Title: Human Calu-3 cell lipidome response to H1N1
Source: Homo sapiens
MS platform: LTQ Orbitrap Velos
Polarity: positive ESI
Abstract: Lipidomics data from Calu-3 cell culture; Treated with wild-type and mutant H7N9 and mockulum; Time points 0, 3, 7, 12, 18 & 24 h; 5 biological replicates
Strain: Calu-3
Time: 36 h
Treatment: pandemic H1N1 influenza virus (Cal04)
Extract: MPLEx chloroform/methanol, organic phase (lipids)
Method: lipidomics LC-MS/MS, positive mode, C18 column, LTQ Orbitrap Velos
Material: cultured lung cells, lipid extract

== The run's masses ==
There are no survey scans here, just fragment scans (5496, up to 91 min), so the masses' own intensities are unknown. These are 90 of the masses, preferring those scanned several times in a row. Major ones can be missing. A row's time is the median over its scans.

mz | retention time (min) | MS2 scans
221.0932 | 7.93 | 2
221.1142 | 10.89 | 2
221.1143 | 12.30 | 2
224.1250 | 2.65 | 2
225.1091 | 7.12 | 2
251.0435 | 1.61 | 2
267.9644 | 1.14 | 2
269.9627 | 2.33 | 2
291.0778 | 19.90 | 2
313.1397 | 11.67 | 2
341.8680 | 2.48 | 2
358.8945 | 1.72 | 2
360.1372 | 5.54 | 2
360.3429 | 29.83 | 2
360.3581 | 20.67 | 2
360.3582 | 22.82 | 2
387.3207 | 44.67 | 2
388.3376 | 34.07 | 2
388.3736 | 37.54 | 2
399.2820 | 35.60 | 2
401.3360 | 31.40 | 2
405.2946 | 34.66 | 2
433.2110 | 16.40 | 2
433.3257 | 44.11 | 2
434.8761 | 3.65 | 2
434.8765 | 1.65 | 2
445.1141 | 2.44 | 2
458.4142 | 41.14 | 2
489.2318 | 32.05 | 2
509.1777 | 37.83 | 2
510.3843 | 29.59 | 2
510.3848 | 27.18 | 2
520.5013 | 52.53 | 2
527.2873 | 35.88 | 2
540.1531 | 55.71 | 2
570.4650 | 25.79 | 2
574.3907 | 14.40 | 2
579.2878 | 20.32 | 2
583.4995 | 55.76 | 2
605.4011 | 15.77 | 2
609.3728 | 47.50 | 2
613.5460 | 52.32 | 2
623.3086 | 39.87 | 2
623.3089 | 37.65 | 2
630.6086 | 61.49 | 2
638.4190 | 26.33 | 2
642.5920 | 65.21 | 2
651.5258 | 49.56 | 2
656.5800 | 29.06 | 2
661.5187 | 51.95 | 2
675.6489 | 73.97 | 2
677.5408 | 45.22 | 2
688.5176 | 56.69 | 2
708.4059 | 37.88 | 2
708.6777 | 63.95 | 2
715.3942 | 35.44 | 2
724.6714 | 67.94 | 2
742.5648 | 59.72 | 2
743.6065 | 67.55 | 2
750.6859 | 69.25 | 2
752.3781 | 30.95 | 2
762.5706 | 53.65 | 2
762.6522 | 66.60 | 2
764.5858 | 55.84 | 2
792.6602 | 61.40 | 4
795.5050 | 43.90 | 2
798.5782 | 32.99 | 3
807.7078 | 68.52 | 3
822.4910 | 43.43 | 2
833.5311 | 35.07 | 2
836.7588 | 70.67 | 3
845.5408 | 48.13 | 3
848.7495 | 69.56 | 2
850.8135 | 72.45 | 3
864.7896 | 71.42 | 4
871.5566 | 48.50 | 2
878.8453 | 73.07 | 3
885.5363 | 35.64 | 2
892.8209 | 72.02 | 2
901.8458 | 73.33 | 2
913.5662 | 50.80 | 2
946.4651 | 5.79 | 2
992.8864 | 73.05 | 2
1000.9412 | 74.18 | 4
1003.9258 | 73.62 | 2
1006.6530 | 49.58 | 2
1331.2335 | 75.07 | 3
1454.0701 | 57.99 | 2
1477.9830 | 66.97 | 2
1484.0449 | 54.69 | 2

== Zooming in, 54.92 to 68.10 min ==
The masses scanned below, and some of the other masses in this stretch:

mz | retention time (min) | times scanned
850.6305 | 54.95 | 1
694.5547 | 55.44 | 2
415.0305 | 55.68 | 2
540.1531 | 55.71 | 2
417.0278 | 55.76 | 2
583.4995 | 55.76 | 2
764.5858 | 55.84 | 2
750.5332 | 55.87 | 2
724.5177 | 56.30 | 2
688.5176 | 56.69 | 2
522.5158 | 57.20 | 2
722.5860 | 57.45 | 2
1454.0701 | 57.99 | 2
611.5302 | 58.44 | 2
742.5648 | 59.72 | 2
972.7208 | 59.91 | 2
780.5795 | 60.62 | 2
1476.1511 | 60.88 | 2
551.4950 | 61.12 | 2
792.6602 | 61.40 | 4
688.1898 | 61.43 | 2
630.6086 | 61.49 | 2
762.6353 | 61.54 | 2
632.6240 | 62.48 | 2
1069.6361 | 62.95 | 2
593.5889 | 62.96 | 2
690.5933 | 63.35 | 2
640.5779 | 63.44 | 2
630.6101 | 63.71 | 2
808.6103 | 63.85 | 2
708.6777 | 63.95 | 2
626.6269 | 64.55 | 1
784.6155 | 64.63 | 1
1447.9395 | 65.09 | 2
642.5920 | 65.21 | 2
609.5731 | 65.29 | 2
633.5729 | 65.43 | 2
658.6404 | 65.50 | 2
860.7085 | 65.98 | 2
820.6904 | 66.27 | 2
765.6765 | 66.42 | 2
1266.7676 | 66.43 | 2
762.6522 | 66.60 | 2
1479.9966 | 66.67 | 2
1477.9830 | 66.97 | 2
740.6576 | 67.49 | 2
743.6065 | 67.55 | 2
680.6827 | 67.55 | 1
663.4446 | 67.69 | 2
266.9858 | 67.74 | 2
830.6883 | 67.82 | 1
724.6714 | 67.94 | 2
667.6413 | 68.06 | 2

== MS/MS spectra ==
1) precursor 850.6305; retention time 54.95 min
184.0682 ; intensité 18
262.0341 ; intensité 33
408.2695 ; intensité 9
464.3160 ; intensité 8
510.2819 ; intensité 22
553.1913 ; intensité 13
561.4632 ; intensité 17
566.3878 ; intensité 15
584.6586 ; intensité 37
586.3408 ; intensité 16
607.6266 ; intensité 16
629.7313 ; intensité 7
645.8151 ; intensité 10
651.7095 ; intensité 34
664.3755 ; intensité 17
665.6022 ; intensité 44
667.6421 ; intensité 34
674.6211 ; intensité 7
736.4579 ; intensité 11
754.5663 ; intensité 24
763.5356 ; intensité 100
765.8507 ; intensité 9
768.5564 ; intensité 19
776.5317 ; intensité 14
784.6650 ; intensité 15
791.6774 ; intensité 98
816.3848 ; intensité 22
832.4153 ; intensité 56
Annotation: Ion formula probably C49H89NO8P+. A better scan would help confirm this. Much of the strong signal is not assigned to this ion.

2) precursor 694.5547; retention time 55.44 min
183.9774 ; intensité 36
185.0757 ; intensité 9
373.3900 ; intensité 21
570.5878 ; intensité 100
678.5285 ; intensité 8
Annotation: Reads as inorganic or metal-containing ion. (p = 0.65)

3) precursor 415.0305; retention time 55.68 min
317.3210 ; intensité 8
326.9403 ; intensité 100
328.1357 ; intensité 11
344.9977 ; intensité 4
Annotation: Reads as inorganic or metal-containing ion. A better scan would help confirm this. (p = 0.78)

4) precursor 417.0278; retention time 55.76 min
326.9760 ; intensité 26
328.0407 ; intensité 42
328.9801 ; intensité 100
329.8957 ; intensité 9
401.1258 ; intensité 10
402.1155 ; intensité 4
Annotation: Reads as inorganic or metal-containing ion. (p = 0.65)

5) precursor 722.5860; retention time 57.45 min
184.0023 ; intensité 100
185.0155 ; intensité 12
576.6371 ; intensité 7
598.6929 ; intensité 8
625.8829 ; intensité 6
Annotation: Ion formula probably C43H78NO7+. What was isolated is the M+2 isotope of that ion. (p = 0.58)

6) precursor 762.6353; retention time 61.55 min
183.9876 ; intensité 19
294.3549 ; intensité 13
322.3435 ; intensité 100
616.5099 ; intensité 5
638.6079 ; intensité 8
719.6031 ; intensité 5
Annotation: Ion formula probably C43H89NO7P+. A better scan would help confirm this.

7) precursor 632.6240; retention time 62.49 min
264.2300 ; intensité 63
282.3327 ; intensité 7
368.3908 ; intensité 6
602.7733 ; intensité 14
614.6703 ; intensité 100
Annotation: Ion formula probably C42H80NO2+. What was isolated is the M+2 isotope of that ion.

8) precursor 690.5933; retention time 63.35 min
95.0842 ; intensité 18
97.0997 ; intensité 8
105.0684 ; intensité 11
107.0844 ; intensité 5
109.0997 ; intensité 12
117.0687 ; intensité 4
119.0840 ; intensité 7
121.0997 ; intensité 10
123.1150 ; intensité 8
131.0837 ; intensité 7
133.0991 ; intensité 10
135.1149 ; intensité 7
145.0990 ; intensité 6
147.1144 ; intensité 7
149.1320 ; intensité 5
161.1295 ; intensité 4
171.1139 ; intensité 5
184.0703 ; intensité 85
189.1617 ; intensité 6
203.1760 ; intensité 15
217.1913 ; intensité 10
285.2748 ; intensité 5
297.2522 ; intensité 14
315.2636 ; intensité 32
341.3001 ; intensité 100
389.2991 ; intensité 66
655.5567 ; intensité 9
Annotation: Reads as inorganic or metal-containing ion. A better scan would help confirm this. (p = 0.78)

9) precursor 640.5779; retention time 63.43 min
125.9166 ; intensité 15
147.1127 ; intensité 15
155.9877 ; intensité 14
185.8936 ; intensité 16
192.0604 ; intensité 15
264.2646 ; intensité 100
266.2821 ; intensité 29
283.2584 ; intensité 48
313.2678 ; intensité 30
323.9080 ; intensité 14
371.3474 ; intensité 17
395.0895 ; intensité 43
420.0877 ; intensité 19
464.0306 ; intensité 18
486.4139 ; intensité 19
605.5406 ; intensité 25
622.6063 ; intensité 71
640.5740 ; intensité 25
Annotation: Losses from the precursor: H2O + NH3 to 605.5406. Small ions: 147.1127 C6H15N2O2+.

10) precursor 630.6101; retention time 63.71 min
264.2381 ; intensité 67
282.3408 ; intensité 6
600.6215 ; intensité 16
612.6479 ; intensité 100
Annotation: Reads as inorganic or metal-containing ion. (p = 0.80)

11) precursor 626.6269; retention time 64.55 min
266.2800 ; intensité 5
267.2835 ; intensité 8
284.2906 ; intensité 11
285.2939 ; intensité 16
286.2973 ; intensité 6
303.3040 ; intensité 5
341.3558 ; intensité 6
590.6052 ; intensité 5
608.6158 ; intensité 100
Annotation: Losses from the precursor: H2O to 608.6158. Ranked ion formulas (unconfirmed): C43H80NO+, score 0.24.

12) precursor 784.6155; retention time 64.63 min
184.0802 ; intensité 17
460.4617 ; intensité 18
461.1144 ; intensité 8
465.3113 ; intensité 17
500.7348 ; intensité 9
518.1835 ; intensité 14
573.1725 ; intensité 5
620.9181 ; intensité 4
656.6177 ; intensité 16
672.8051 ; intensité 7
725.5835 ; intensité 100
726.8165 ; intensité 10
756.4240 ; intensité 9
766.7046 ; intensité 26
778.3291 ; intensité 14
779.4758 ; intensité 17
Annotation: Ion formula probably C43H88NNaO7P+. Another ion of the same compound would help confirm this.

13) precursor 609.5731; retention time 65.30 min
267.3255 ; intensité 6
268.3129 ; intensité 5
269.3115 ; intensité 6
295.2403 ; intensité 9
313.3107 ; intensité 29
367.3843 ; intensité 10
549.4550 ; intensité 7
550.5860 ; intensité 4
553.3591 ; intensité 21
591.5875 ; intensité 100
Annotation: Ion formula probably C39H75O4+. What was isolated is the M+2 isotope of that ion.

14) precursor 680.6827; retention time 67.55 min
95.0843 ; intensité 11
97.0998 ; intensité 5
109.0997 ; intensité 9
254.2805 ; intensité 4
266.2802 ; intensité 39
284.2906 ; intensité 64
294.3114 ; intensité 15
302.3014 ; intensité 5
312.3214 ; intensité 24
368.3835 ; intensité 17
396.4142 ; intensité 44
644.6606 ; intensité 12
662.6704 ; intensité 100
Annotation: Losses from the precursor: H2O to 662.6704, 2 H2O to 644.6606.

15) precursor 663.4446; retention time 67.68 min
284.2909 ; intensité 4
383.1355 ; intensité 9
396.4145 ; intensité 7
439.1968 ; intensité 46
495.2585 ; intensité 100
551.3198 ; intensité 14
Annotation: Ranked ion formulas (unconfirmed): C38H63O9+, score 0.22.

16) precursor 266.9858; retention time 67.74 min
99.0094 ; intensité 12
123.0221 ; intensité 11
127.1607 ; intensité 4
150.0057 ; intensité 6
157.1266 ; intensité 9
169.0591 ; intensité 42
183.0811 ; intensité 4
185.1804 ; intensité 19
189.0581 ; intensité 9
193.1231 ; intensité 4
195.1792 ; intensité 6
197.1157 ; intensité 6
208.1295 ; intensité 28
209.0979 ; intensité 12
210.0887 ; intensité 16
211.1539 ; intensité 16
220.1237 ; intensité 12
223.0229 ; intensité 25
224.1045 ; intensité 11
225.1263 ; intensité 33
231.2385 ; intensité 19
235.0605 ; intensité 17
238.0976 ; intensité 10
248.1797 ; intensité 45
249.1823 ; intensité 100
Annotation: Reads as inorganic or metal-containing ion. A better scan would help confirm this. (p = 0.78)

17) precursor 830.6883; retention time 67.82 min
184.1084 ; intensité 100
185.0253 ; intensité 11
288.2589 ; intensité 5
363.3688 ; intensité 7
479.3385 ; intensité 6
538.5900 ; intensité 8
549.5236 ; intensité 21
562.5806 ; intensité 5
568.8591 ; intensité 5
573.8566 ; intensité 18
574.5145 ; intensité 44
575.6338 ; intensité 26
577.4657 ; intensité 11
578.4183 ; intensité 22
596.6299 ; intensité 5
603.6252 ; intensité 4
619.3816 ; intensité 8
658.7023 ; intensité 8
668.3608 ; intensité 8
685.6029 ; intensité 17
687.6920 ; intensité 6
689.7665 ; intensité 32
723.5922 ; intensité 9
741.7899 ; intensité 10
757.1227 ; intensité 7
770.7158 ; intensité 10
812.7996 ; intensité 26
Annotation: Ion formula probably C51H92NO7+. (p = 0.59).
Peaks: 479.3385: C28H47O6+; 538.5900: C36H76NO+; 549.5236: C36H69O3+; 578.4183: C34H58O7+•; 685.6029: C44H79NO4+•

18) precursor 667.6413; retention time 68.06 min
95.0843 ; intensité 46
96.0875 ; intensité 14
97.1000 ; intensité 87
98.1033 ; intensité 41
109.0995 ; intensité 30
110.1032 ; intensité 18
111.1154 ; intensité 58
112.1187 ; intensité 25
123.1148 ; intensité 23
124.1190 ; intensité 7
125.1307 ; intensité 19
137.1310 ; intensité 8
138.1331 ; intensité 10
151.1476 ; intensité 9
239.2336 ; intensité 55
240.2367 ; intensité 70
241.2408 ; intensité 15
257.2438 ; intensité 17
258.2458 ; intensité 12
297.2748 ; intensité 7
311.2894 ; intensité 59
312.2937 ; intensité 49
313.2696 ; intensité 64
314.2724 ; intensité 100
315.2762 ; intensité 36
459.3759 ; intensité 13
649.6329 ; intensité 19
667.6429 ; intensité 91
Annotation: Losses from the precursor: H2O to 649.6329. Small ions: 151.1476 C11H19+.

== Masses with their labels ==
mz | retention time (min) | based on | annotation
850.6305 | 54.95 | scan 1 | tentatively C49H89NO8P+ (the spectrum may be mixed)
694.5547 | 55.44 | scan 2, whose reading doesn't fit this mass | unassigned
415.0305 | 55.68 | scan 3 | probably an inorganic or metal-containing ion
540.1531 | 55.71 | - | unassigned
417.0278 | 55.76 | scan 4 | probably an inorganic or metal-containing ion
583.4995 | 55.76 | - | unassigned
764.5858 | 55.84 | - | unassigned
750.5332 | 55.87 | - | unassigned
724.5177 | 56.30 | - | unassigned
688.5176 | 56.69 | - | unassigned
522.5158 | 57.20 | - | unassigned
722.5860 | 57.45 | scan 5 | perhaps an isotope peak of C43H78NO7+
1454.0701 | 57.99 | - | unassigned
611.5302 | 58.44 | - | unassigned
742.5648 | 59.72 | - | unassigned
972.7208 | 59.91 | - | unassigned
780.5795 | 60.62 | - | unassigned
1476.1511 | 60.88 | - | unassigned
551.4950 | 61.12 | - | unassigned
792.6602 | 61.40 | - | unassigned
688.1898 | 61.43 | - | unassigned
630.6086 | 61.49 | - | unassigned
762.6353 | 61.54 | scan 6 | tentatively C43H89NO7P+
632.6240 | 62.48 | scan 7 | perhaps an isotope peak of C42H80NO2+
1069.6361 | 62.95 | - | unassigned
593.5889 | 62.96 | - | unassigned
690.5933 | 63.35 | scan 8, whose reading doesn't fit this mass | unassigned
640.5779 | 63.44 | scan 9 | unassigned
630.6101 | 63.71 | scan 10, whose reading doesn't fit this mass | unassigned
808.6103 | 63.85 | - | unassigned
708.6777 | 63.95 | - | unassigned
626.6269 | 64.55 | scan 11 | unassigned
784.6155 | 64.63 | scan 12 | tentatively C43H88NNaO7P+
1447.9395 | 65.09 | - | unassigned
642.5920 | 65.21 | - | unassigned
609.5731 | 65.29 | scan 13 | perhaps an isotope peak of C39H75O4+
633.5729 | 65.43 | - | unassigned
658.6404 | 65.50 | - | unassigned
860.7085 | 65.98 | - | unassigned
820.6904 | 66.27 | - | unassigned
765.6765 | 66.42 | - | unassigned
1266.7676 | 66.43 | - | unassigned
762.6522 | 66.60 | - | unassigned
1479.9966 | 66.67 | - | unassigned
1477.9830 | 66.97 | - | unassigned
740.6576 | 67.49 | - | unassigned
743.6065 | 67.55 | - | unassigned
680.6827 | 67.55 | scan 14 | unassigned
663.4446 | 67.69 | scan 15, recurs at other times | unassigned (perhaps background, or a peak's tail)
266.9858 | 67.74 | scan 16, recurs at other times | probably an inorganic or metal-containing ion (perhaps background, or a peak's tail)
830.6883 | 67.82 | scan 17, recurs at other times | tentatively C51H92NO7+ (perhaps background, or a peak's tail)
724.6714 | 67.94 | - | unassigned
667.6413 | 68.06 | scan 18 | unassigned